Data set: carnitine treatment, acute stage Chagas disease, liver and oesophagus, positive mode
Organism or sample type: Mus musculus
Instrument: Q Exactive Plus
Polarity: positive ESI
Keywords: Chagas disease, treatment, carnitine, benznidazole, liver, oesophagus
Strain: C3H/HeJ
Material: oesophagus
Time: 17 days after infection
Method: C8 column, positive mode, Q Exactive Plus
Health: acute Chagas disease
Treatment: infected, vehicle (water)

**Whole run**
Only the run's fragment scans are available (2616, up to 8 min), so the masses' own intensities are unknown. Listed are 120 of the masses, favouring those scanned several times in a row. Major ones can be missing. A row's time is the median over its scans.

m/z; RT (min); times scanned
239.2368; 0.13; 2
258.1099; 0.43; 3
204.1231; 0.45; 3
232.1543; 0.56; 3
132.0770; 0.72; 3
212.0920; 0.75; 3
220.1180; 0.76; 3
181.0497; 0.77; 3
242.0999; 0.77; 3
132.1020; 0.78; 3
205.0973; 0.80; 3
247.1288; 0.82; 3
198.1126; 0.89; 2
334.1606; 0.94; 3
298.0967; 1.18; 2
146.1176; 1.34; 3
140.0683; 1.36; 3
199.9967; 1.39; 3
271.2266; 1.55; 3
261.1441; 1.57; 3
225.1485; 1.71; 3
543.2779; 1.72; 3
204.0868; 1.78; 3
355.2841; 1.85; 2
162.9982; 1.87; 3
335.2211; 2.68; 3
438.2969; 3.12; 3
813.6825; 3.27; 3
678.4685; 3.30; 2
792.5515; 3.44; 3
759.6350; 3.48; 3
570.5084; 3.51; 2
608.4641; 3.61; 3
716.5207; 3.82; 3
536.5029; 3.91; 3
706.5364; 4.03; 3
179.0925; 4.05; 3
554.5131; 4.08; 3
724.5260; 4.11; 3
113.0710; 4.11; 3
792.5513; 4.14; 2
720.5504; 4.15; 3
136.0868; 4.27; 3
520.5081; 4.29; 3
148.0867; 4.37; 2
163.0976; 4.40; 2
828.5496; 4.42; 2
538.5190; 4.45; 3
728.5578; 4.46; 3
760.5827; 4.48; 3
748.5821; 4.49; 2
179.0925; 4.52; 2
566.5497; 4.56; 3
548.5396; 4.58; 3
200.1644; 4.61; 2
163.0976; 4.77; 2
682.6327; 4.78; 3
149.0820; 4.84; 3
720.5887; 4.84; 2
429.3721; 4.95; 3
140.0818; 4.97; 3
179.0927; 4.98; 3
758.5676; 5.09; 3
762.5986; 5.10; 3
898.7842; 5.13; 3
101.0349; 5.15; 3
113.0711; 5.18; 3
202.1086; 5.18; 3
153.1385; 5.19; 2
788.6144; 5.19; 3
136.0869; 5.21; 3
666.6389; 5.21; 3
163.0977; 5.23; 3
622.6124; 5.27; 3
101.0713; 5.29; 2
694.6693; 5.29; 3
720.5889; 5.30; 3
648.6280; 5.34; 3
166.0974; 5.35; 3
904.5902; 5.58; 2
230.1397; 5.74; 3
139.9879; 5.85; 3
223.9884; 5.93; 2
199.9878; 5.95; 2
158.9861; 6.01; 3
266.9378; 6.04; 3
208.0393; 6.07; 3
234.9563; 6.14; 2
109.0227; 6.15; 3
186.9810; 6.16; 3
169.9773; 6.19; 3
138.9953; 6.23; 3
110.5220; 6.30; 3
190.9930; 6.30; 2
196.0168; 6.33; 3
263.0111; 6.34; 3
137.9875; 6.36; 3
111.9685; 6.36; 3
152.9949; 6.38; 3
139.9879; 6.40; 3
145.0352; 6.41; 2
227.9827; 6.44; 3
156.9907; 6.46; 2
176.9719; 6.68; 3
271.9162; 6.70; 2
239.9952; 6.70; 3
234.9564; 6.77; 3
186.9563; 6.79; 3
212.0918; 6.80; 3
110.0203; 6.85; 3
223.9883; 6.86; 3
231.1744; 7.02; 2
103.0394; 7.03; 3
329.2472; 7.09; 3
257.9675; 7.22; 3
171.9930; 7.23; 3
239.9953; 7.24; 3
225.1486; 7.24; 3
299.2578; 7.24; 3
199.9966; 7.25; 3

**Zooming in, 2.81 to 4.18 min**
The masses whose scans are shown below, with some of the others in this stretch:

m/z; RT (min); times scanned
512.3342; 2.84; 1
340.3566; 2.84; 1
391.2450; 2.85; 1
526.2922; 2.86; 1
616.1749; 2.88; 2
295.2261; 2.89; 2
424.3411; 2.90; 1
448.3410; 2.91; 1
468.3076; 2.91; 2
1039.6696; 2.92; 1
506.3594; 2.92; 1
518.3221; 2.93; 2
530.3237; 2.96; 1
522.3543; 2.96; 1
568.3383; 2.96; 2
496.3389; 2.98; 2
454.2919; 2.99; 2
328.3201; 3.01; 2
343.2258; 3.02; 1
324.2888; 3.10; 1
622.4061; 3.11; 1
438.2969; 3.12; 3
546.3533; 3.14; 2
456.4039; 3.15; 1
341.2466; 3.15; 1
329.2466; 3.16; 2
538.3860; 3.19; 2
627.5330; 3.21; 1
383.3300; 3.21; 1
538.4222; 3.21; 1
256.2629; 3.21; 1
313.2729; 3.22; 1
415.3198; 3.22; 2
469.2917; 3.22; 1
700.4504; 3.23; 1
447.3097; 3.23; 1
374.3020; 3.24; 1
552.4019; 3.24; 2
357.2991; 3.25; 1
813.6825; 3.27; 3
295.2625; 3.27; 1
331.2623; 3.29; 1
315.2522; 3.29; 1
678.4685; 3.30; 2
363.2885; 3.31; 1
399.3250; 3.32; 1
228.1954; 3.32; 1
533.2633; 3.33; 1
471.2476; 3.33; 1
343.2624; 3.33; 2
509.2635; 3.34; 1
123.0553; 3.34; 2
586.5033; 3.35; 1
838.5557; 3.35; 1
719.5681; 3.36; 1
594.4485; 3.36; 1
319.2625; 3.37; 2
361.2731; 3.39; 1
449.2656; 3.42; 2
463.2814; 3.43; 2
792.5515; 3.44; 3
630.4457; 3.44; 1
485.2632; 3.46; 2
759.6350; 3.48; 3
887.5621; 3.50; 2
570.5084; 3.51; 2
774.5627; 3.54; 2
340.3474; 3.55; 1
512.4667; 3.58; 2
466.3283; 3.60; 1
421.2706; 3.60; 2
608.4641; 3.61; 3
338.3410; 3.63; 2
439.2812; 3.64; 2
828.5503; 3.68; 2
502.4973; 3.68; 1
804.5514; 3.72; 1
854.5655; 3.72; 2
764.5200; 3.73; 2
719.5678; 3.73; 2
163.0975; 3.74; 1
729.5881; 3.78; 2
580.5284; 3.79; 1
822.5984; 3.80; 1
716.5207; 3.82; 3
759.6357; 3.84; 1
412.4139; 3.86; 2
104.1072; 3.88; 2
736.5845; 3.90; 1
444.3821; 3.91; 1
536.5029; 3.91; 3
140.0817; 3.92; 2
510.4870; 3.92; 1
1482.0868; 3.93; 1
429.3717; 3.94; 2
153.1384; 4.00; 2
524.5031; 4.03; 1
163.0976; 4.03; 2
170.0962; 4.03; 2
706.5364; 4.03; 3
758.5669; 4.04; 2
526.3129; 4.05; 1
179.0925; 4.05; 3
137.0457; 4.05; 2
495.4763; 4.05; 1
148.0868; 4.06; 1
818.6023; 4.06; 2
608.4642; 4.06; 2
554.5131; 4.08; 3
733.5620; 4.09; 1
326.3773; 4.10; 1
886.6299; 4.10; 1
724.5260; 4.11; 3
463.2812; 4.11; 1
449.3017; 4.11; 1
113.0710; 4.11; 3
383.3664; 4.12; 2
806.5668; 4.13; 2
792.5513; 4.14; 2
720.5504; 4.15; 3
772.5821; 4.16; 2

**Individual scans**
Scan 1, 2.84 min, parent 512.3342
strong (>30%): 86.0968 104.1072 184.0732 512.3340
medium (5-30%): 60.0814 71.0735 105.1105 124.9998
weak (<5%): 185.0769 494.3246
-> Tentatively the lipid LPC 16:0;O (C24H50NO8P, [M+H]+).
Assigned peaks:
- m/z 60.0814 C3H10N+
- m/z 86.0968 C5H12N+
- m/z 104.1072 C5H14NO+
- m/z 124.9998 C2H6O4P+
- m/z 184.0732 C5H15NO4P+
- m/z 494.3246 C24H49NO7P+ (loss of H2O)
- m/z 512.3340 C24H51NO8P+ (precursor)

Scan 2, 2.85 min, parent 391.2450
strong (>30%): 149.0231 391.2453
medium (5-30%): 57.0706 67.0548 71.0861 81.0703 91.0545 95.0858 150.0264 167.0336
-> Tentative composition C21H36NaO5+.
Assigned peaks:
- m/z 57.0706 C4H9+
- m/z 67.0548 C5H7+
- m/z 71.0861 C5H11+
- m/z 81.0703 C6H9+
- m/z 91.0545 C7H7+
- m/z 95.0858 C7H11+
- m/z 149.0231 C8H5O3+
- m/z 167.0336 C8H7O4+
- m/z 391.2453 C21H36NaO5+ (precursor)

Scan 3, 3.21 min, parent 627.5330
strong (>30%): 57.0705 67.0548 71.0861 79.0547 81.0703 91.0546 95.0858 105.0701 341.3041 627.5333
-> Tentative composition C41H71O4+.
Assigned peaks:
- m/z 57.0705 C4H9+
- m/z 67.0548 C5H7+
- m/z 71.0861 C5H11+
- m/z 79.0547 C6H7+
- m/z 81.0703 C6H9+
- m/z 91.0546 C7H7+
- m/z 95.0858 C7H11+
- m/z 105.0701 C8H9+
- m/z 341.3041 C21H41O3+
- m/z 627.5333 C41H71O4+ (precursor)

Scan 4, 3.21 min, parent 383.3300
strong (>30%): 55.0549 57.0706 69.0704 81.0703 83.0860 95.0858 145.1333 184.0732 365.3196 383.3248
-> Precursor loses H2O to 365.3196. Fragments with one fitting formula: 95.0858 C7H11+, 83.0860 C6H11+, 81.0703 C6H9+, 69.0704 C5H9+, 57.0706 C4H9+, 55.0549 C4H7+.

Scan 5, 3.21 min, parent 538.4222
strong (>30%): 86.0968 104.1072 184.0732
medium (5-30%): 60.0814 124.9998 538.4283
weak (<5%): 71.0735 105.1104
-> C28H61NO6P+; most likely C28H60NO6P as [M+H]+. No structure assigned.
Assigned peaks:
- m/z 60.0814 C3H10N+
- m/z 86.0968 C5H12N+
- m/z 104.1072 C5H14NO+
- m/z 124.9998 C2H6O4P+
- m/z 184.0732 C5H15NO4P+
- m/z 538.4283 C28H61NO6P+ (precursor)

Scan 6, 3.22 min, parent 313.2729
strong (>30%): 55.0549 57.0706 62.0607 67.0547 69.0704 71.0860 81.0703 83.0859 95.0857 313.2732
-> Tentatively the lipid FA 18:1;O methyl ester (C19H36O3, [M+H]+).
Assigned peaks:
- m/z 55.0549 C4H7+
- m/z 57.0706 C4H9+
- m/z 67.0547 C5H7+
- m/z 69.0704 C5H9+
- m/z 71.0860 C5H11+
- m/z 81.0703 C6H9+
- m/z 83.0859 C6H11+
- m/z 95.0857 C7H11+
- m/z 313.2732 C19H37O3+ (precursor)

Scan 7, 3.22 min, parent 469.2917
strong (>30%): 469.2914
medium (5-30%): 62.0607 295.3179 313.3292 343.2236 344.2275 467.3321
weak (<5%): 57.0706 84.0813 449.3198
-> Fragments with one fitting formula: 84.0813 C5H10N+, 62.0607 C2H8NO+, 57.0706 C4H9+. Possible markers: 84.0813 (lysine or pipecolate immonium).

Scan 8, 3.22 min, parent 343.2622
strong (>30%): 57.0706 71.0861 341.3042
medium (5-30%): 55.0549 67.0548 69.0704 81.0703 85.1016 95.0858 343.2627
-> Ion formula C23H35O2+; adduct and structure open.
Assigned peaks:
- m/z 55.0549 C4H7+
- m/z 57.0706 C4H9+
- m/z 67.0548 C5H7+
- m/z 69.0704 C5H9+
- m/z 71.0861 C5H11+
- m/z 81.0703 C6H9+
- m/z 85.1016 C6H13+
- m/z 95.0858 C7H11+
- m/z 343.2627 C23H35O2+ (precursor)

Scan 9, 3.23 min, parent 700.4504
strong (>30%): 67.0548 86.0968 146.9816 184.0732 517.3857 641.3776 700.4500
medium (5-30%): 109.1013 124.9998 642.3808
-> Probably PC 27:1;O, C35H68NO9P, as [M+Na]+.
Assigned peaks:
- m/z 67.0548 C5H7+
- m/z 86.0968 C5H12N+
- m/z 109.1013 C8H13+
- m/z 146.9816 C2H5NaO4P+
- m/z 517.3857 C30H54NaO5+
- m/z 641.3776 C32H59NaO9P+ (loss of C3H9N)
- m/z 700.4500 C35H68NNaO9P+ (precursor)

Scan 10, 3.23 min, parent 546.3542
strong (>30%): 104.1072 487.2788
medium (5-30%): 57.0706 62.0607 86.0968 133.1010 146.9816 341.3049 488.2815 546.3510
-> C26H54NNaO7P+; most likely C26H54NO7P as [M+Na]+. No structure assigned.
Assigned peaks:
- m/z 57.0706 C4H9+
- m/z 62.0607 C2H8NO+
- m/z 86.0968 C5H12N+
- m/z 104.1072 C5H14NO+
- m/z 133.1010 C10H13+
- m/z 146.9816 C2H5NaO4P+
- m/z 341.3049 C21H41O3+
- m/z 487.2788 C23H45NaO7P+ (loss of C3H9N)
- m/z 546.3510 C26H54NNaO7P+ (precursor)

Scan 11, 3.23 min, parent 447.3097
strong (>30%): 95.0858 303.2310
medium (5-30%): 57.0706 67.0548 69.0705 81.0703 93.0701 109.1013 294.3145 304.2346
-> Tentative composition C27H43O5+.
Ranked candidates for C27H42O5 [M+H]+:
- 25% CC(C)CCCC(C)C1CCC2C(=CC(=O)OC3(C)CCC(O)CC3=O)C(=O)CCC21C
- 75% not listed
Assigned peaks:
- m/z 57.0706 C4H9+
- m/z 67.0548 C5H7+
- m/z 69.0705 C5H9+
- m/z 81.0703 C6H9+
- m/z 93.0701 C7H9+
- m/z 95.0858 C7H11+
- m/z 109.1013 C8H13+
- m/z 303.2310 C20H31O2+

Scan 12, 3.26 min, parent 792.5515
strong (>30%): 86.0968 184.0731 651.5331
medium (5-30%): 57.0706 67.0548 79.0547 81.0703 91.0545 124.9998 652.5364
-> Tentative composition C45H79NO8P+. Likely class: Glycerophospholipids.
Assigned peaks:
- m/z 57.0706 C4H9+
- m/z 67.0548 C5H7+
- m/z 79.0547 C6H7+
- m/z 81.0703 C6H9+
- m/z 86.0968 C5H12N+
- m/z 91.0545 C7H7+
- m/z 124.9998 C2H6O4P+
- m/z 184.0731 C5H15NO4P+

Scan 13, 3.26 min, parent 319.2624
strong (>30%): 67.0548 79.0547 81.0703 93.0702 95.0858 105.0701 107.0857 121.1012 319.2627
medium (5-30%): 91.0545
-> Tentatively the lipid FA 20:3;O methyl ester (C21H36O3, [M+H-H2O]+).
Assigned peaks:
- m/z 67.0548 C5H7+
- m/z 79.0547 C6H7+
- m/z 81.0703 C6H9+
- m/z 91.0545 C7H7+
- m/z 93.0702 C7H9+
- m/z 95.0858 C7H11+
- m/z 105.0701 C8H9+
- m/z 107.0857 C8H11+
- m/z 121.1012 C9H13+
- m/z 319.2627 C21H35O2+ (precursor)

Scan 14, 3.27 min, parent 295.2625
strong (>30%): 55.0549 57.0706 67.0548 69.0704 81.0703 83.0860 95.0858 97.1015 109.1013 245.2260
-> Tentatively the lipid FA 18:1;O methyl ester (C19H36O3, [M+H-H2O]+).
Assigned peaks:
- m/z 55.0549 C4H7+
- m/z 57.0706 C4H9+
- m/z 67.0548 C5H7+
- m/z 69.0704 C5H9+
- m/z 81.0703 C6H9+
- m/z 83.0860 C6H11+
- m/z 95.0858 C7H11+
- m/z 97.1015 C7H13+
- m/z 109.1013 C8H13+
- m/z 245.2260 C18H29+

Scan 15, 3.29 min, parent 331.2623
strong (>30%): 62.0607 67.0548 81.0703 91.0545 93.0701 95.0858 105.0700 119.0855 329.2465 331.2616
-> Fragments with one fitting formula: 119.0855 C9H11+, 105.0700 C8H9+, 95.0858 C7H11+, 93.0701 C7H9+, 91.0545 C7H7+, 81.0703 C6H9+, 67.0548 C5H7+, 62.0607 C2H8NO+. Possible markers: 91.0545 (benzyl or tropylium).

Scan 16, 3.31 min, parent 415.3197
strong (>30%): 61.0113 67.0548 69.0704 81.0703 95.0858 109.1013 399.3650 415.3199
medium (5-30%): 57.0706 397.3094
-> Ion formula C27H43O3+; adduct and structure open.
Assigned peaks:
- m/z 57.0706 C4H9+
- m/z 67.0548 C5H7+
- m/z 69.0704 C5H9+
- m/z 81.0703 C6H9+
- m/z 95.0858 C7H11+
- m/z 109.1013 C8H13+
- m/z 397.3094 C27H41O2+ (loss of H2O)
- m/z 415.3199 C27H43O3+ (precursor)

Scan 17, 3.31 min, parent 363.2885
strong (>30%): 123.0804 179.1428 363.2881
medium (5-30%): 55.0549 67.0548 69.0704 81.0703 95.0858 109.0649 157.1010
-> [M+H]+ of C23H38O3; a weak lead is methyl 11-(3,4-dimethyl-5-pentylfuran-2-yl)undec-10-enoate, CCCCCc1oc(C=CCCCCCCCCC(=O)OC)c(C)c1C or something close to it.
Assigned peaks:
- m/z 55.0549 C4H7+
- m/z 67.0548 C5H7+
- m/z 69.0704 C5H9+
- m/z 81.0703 C6H9+
- m/z 95.0858 C7H11+
- m/z 109.0649 C7H9O+
- m/z 123.0804 C8H11O+
- m/z 157.1010 C12H13+
- m/z 179.1428 C12H19O+
- m/z 363.2881 C23H39O3+ (precursor)

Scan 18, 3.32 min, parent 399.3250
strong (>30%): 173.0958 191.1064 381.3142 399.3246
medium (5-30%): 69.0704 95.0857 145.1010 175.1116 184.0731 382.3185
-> C27H43O2+; most likely C27H42O2 as [M+H]+. No structure assigned.
Ranked candidates for C27H42O2 [M+H]+:
- 44% CC(C)CCCC(C)C1CCC2C3=C(CCC21C)C1(C)CCC(O)CC1=CC3=O
- 7% CC1=C(C=CC2=CCCC3(C)C2CCC3C(C)CCCC(C)C)CC(O)CC1=O
- 49% not listed
Assigned peaks:
- m/z 69.0704 C5H9+
- m/z 95.0857 C7H11+
- m/z 145.1010 C11H13+
- m/z 173.0958 C12H13O+
- m/z 175.1116 C12H15O+
- m/z 191.1064 C12H15O2+
- m/z 381.3142 C27H41O+ (loss of H2O)
- m/z 399.3246 C27H43O2+ (precursor)

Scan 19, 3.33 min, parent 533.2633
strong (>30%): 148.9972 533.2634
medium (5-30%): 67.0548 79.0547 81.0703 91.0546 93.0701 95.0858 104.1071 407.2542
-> Fragments with one fitting formula: 104.1071 C5H14NO+, 95.0858 C7H11+, 93.0701 C7H9+, 91.0546 C7H7+, 81.0703 C6H9+, 79.0547 C6H7+, 67.0548 C5H7+. Possible markers: 104.1071 (choline), 91.0546 (benzyl or tropylium).

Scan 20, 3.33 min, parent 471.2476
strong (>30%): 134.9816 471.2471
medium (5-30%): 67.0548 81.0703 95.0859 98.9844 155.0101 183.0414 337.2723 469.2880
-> C22H41NaO7P+; most likely C22H41O7P as [M+Na]+. No structure assigned.
Ranked candidates for C22H41O7P [M+Na]+:
- 48% CCCCCC=CCC=CCCCCCCCC(=O)OCC(O)COP(=O)(O)OC
- 4% CCCCCC=CCC=CCCCCCCCC(=O)OC(CO)COP(=O)(O)OC (in silico)
- 48% not listed
Assigned peaks:
- m/z 67.0548 C5H7+
- m/z 81.0703 C6H9+
- m/z 95.0859 C7H11+
- m/z 134.9816 CH5NaO4P+
- m/z 337.2723 C19H38NaO3+
- m/z 471.2471 C22H41NaO7P+ (precursor)

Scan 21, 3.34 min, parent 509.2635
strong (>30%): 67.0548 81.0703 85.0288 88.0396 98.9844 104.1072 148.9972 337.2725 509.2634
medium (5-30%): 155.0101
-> Fragments with one fitting formula: 104.1072 C5H14NO+, 88.0396 C3H6NO2+, 85.0288 C4H5O2+, 81.0703 C6H9+, 67.0548 C5H7+. Possible markers: 104.1072 (choline).

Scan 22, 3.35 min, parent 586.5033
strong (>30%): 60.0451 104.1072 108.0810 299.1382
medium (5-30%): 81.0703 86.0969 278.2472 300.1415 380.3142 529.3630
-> Tentatively the lipid Cer 34:1;O5 (C34H67NO6, [M+H]+).
Assigned peaks:
- m/z 60.0451 C2H6NO+
- m/z 81.0703 C6H9+
- m/z 86.0969 C5H12N+
- m/z 104.1072 C5H14NO+
- m/z 108.0810 C7H10N+
- m/z 278.2472 C18H32NO+

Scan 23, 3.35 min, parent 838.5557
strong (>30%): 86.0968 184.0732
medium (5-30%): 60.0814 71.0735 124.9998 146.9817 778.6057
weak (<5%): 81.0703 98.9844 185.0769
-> Tentative composition C44H82NNaO10P+. This ion alone may not settle the call.
Assigned peaks:
- m/z 60.0814 C3H10N+
- m/z 81.0703 C6H9+
- m/z 86.0968 C5H12N+
- m/z 146.9817 C2H5NaO4P+

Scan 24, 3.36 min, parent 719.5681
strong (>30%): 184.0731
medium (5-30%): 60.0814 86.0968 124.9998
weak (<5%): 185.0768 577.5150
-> C39H80N2O7P+; most likely C39H79N2O7P as [M+H]+. No structure assigned.
Assigned peaks:
- m/z 60.0814 C3H10N+
- m/z 86.0968 C5H12N+
- m/z 124.9998 C2H6O4P+
- m/z 184.0731 C5H15NO4P+

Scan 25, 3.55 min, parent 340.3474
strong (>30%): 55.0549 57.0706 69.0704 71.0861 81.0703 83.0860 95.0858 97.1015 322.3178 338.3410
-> Fragments with one fitting formula: 97.1015 C7H13+, 95.0858 C7H11+, 83.0860 C6H11+, 81.0703 C6H9+, 71.0861 C5H11+, 69.0704 C5H9+, 57.0706 C4H9+, 55.0549 C4H7+.

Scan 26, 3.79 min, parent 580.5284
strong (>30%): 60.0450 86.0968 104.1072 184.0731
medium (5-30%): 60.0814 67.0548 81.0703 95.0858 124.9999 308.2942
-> Fragments with one fitting formula: 104.1072 C5H14NO+, 95.0858 C7H11+, 86.0968 C5H12N+, 81.0703 C6H9+, 67.0548 C5H7+, 60.0814 C3H10N+, 60.0450 C2H6NO+. Possible markers: 104.1072 (choline).

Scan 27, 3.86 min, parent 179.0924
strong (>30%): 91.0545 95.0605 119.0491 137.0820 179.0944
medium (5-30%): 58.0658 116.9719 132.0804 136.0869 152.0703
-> Tentative composition C8H11N4O+.
Assigned peaks:
- m/z 58.0658 C3H8N+
- m/z 95.0605 C5H7N2+ (loss of C3H4N2O)
- m/z 136.0869 C7H10N3+ (loss of HNCO)
- m/z 137.0820 C6H9N4+ (loss of C2H2O)
- m/z 152.0703 C6H8N4O+•
- m/z 179.0944 C8H11N4O+ (precursor)

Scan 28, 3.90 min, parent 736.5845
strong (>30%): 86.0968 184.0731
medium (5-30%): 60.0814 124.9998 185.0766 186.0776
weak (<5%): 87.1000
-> Tentatively the lipid PC O-32:0;O (C40H82NO8P, [M+H]+).
Assigned peaks:
- m/z 60.0814 C3H10N+
- m/z 86.0968 C5H12N+
- m/z 124.9998 C2H6O4P+
- m/z 184.0731 C5H15NO4P+

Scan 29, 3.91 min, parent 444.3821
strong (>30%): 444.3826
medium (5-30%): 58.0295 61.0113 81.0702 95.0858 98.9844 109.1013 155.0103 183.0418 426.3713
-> Tentative composition C29H50NO2+. This scan alone may not settle the call.
Assigned peaks:
- m/z 58.0295 C2H4NO+
- m/z 81.0702 C6H9+
- m/z 95.0858 C7H11+
- m/z 109.1013 C8H13+
- m/z 444.3826 C29H50NO2+ (precursor)

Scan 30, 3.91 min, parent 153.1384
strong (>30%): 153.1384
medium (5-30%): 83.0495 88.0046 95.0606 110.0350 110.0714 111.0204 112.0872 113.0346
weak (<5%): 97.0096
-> Tentative composition C9H17N2+. This scan alone may not settle the call.

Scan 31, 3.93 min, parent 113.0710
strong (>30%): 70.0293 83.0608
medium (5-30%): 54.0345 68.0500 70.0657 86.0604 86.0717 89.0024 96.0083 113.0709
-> C5H9N2O+; most likely C5H8N2O as [M+H]+. No structure assigned.
Assigned peaks:
- m/z 54.0345 C3H4N+ (loss of C2H5NO)
- m/z 68.0500 C4H6N+ (loss of CH3NO)
- m/z 70.0293 C3H4NO+ (loss of C2H5N)
- m/z 70.0657 C4H8N+ (loss of HNCO)
- m/z 83.0608 C4H7N2+ (loss of CH2O)
- m/z 86.0604 C4H8NO+ (loss of HCN)
- m/z 113.0709 C5H9N2O+ (precursor)

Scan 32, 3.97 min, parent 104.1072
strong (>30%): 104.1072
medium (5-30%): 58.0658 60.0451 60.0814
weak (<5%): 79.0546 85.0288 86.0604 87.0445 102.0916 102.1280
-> Tentative composition C5H14NO+. Possibly formed in the source.
Assigned peaks:
- m/z 58.0658 C3H8N+ (loss of C2H6O)
- m/z 60.0451 C2H6NO+ (loss of C3H8)
- m/z 60.0814 C3H10N+ (loss of C2H4O)
- m/z 104.1072 C5H14NO+ (precursor)

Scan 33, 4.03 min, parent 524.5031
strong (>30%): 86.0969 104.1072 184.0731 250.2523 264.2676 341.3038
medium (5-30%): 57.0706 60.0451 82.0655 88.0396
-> Lipid: Cer 33:1;O2 (C33H65NO3, [M+H]+).
Assigned peaks:
- m/z 57.0706 C4H9+
- m/z 60.0451 C2H6NO+
- m/z 82.0655 C5H8N+
- m/z 88.0396 C3H6NO2+
- m/z 250.2523 C17H32N+

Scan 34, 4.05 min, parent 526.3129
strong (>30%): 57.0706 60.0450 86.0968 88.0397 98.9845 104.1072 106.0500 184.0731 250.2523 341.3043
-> Tentatively the lipid LPS 18:0 (C24H48NO9P, [M+H]+).
Assigned peaks:
- m/z 57.0706 C4H9+
- m/z 60.0450 C2H6NO+
- m/z 86.0968 C5H12N+
- m/z 88.0397 C3H6NO2+
- m/z 98.9845 H4O4P+
- m/z 104.1072 C5H14NO+
- m/z 106.0500 C3H8NO3+
- m/z 184.0731 C5H15NO4P+
- m/z 250.2523 C17H32N+
- m/z 341.3043 C21H41O3+

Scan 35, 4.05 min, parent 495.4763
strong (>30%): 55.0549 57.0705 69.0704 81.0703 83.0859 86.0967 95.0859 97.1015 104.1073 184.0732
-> Fragments with one fitting formula: 104.1073 C5H14NO+, 97.1015 C7H13+, 95.0859 C7H11+, 86.0967 C5H12N+, 83.0859 C6H11+, 81.0703 C6H9+, 69.0704 C5H9+, 57.0705 C4H9+, 55.0549 C4H7+. Possible markers: 104.1073 (choline).

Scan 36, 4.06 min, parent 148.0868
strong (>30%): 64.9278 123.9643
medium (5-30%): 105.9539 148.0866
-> Tentative composition C8H10N3+. Possibly formed in the source. Some main peaks are unassigned, so the spectrum may be mixed.

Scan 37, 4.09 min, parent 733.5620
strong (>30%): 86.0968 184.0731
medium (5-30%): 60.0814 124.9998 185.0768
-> Fragments with one fitting formula: 86.0968 C5H12N+, 60.0814 C3H10N+.

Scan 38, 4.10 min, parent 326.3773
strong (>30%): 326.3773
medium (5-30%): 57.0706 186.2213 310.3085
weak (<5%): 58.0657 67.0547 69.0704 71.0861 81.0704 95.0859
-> Likely Didecyl-dimethylammonium, CCCCCCCCCC[N+](C)(C)CCCCCCCCCC or a close isomer (C22H48N, [M]+).
Assigned peaks:
- m/z 57.0706 C4H9+
- m/z 58.0657 C3H8N+
- m/z 69.0704 C5H9+
- m/z 71.0861 C5H11+
- m/z 186.2213 C12H28N+
- m/z 326.3773 C22H48N+ (precursor)

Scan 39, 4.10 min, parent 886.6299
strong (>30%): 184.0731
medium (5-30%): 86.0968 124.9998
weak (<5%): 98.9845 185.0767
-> Tentative composition C50H90NNaO8P+. Likely class: Glycerophospholipids.
Assigned peaks:
- m/z 86.0968 C5H12N+

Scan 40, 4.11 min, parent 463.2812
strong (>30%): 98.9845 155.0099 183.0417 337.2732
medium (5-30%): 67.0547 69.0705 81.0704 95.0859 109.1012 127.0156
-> [M+H]+ of C23H43O7P; a weak lead is CCCCCC=CCC=CCCCCCCCC(=O)OCC(O)COP(=O)(O)OCC or something close to it.
Assigned peaks:
- m/z 67.0547 C5H7+
- m/z 69.0705 C5H9+
- m/z 81.0704 C6H9+
- m/z 95.0859 C7H11+
- m/z 98.9845 H4O4P+
- m/z 109.1012 C8H13+
- m/z 127.0156 C2H8O4P+
- m/z 155.0099 C3H8O5P+
- m/z 183.0417 C5H12O5P+
- m/z 337.2732 C21H37O3+

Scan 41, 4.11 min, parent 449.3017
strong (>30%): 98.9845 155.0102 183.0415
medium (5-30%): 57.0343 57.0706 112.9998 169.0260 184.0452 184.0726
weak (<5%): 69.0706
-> Tentative composition C23H46O6P+. This ion alone may not settle the call.
Assigned peaks:
- m/z 57.0343 C3H5O+
- m/z 57.0706 C4H9+
- m/z 69.0706 C5H9+
- m/z 98.9845 H4O4P+
- m/z 112.9998 CH6O4P+
- m/z 155.0102 C3H8O5P+
- m/z 169.0260 C4H10O5P+
- m/z 183.0415 C5H12O5P+

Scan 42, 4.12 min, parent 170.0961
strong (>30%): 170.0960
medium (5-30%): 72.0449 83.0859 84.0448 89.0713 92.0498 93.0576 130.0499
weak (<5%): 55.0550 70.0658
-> Ion formula C12H12N+; adduct and structure open.

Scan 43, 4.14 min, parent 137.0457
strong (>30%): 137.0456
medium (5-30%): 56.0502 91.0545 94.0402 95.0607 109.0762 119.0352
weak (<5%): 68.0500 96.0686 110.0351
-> C5H5N4O+; most likely C5H4N4O as [M+H]+. No structure assigned.

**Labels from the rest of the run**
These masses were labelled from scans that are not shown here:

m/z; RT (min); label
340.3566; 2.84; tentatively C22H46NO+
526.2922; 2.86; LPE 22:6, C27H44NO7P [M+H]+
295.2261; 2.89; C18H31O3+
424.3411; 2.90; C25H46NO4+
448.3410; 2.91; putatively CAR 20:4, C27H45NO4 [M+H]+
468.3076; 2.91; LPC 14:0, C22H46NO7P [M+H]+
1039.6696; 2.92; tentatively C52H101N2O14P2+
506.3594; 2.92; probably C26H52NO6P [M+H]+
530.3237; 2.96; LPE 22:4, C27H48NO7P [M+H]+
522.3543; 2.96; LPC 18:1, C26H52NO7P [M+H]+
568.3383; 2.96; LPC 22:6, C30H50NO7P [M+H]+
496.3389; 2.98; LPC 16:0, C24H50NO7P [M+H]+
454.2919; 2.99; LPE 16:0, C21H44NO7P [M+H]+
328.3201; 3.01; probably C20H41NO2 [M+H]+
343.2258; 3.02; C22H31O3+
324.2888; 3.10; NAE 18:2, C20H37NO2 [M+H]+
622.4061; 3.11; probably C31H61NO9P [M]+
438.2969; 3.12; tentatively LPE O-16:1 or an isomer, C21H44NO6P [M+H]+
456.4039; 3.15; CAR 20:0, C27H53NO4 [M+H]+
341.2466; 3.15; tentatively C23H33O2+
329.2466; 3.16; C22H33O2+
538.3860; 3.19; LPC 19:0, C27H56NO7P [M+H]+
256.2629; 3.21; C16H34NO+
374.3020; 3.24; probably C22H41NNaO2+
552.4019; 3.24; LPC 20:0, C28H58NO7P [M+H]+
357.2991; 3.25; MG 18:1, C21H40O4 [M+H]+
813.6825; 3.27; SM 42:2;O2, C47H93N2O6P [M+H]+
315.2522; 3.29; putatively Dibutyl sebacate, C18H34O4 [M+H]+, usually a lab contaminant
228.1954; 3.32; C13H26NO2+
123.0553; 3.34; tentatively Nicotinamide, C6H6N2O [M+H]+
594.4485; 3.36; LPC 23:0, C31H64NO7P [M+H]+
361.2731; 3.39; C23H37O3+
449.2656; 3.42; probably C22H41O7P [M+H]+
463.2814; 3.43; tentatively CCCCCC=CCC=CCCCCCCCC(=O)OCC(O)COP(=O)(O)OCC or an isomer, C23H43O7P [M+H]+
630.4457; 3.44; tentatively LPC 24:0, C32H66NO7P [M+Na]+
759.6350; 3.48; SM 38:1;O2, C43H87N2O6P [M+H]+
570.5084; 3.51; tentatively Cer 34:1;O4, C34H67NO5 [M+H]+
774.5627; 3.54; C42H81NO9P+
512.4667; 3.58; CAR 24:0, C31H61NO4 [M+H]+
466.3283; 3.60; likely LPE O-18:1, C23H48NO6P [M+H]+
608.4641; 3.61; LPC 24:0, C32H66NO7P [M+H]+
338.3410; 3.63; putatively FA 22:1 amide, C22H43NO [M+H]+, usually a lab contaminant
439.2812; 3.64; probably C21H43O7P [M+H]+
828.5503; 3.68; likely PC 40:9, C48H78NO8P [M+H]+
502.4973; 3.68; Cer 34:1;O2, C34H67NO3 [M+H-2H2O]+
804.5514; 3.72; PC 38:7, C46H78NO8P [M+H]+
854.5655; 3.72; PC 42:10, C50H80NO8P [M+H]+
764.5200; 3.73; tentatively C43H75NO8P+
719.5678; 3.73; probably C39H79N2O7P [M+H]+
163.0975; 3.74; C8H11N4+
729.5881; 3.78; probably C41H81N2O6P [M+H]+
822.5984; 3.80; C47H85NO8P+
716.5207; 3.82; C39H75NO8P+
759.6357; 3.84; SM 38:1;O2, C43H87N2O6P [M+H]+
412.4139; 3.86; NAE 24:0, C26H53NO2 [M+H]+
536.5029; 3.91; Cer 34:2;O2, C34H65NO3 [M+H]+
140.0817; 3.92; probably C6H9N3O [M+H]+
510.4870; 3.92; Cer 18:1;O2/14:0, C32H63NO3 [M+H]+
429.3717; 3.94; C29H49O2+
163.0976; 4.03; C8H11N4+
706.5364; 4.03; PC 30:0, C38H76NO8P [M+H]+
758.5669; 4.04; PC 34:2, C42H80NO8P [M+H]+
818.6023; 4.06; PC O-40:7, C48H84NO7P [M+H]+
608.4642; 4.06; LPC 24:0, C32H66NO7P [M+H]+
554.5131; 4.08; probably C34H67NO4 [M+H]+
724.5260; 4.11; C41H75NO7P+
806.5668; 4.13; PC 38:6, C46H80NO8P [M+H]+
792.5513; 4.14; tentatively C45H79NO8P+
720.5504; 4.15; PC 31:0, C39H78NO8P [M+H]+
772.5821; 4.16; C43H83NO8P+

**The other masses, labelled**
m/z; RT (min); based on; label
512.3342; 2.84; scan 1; tentatively LPC 16:0;O, C24H50NO8P [M+H]+
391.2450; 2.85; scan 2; tentatively C21H36NaO5+
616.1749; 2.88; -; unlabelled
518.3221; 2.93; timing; probably [M+Na]+ of the molecule that gives 496.3389 (LPC 16:0)
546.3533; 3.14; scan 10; probably C26H54NO7P [M+Na]+
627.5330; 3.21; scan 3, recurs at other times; tentatively C41H71O4+ (perhaps background, or a peak's tail)
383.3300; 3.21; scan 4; unlabelled
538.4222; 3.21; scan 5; probably C28H60NO6P [M+H]+
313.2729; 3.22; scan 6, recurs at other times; tentatively FA 18:1;O methyl ester, C19H36O3 [M+H]+ (perhaps background, or a peak's tail)
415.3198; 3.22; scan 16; C27H43O3+
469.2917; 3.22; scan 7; unlabelled
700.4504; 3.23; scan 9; likely PC 27:1;O, C35H68NO9P [M+Na]+
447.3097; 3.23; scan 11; tentatively C27H43O5+
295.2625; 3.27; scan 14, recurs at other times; tentatively FA 18:1;O methyl ester, C19H36O3 [M+H-H2O]+ (perhaps background, or a peak's tail)
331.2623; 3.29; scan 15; unlabelled
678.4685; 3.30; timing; probably [M+H]+ of the molecule that gives 700.4504 (likely PC 27:1;O)
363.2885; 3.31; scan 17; tentatively methyl 11-(3,4-dimethyl-5-pentylfuran-2-yl)undec-10-enoate or an isomer, C23H38O3 [M+H]+
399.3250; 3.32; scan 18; probably C27H42O2 [M+H]+
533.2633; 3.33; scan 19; unlabelled
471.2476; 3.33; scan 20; probably C22H41O7P [M+Na]+
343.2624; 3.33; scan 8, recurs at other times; C23H35O2+ (perhaps background, or a peak's tail)
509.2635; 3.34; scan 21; unlabelled
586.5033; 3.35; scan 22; tentatively Cer 34:1;O5, C34H67NO6 [M+H]+
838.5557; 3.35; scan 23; tentatively C44H82NNaO10P+
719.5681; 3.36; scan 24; probably C39H79N2O7P [M+H]+
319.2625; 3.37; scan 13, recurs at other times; tentatively FA 20:3;O methyl ester, C21H36O3 [M+H-H2O]+ (perhaps background, or a peak's tail)
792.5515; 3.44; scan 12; tentatively C45H79NO8P+
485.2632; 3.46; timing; probably [M+Na]+ of the molecule that gives 463.2814 (tentatively CCCCCC=CCC=CCCCCCCCC(=O)OCC(O)COP(=O)(O)OCC or an isomer)
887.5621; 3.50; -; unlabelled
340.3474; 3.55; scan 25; unlabelled
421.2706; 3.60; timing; probably [M+H-H2O]+ of the molecule that gives 439.2812 (C21H43O7P)
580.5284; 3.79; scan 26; unlabelled
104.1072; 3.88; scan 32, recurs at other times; tentatively C5H14NO+ (perhaps background, or a peak's tail)
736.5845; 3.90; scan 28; tentatively PC O-32:0;O, C40H82NO8P [M+H]+
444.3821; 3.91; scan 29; tentatively C29H50NO2+
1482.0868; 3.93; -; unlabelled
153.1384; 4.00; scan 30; tentatively C9H17N2+
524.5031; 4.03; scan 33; Cer 33:1;O2, C33H65NO3 [M+H]+
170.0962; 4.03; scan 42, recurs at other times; probably C12H12N+ (perhaps background, or a peak's tail)
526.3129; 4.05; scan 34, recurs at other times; tentatively LPS 18:0, C24H48NO9P [M+H]+ (perhaps background, or a peak's tail)
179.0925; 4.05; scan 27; tentatively C8H11N4O+
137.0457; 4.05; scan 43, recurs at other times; probably C5H4N4O [M+H]+ (perhaps background, or a peak's tail)
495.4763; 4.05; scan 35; unlabelled
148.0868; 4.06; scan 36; tentatively C8H10N3+ (the spectrum may be mixed)
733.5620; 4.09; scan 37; unlabelled
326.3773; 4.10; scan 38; likely Didecyl-dimethylammonium or an isomer, C22H48N [M]+, usually a lab contaminant
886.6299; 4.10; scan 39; tentatively C50H90NNaO8P+
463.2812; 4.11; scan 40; tentatively CCCCCC=CCC=CCCCCCCCC(=O)OCC(O)COP(=O)(O)OCC or an isomer, C23H43O7P [M+H]+
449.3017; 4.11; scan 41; tentatively C23H46O6P+
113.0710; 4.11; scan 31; probably C5H8N2O [M+H]+
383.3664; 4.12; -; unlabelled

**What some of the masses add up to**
- At 2.98 min, 2 masses probably come from one molecule, LPC 16:0 (C24H50NO7P): 496.3389 [M+H]+ and 518.3221 [M+Na]+.
- At 3.23 min, 2 masses probably come from one molecule, likely PC 27:1;O (C35H68NO9P): 700.4504 [M+Na]+ and 678.4685 [M+H]+.
- At 3.43 min, 2 masses probably come from one molecule, tentatively CCCCCC=CCC=CCCCCCCCC(=O)OCC(O)COP(=O)(O)OCC or an isomer (C23H43O7P): 463.2814 [M+H]+ and 485.2632 [M+Na]+.
- At 3.64 min, 2 masses probably come from one molecule, C21H43O7P: 439.2812 [M+H]+ and 421.2706 [M+H-H2O]+.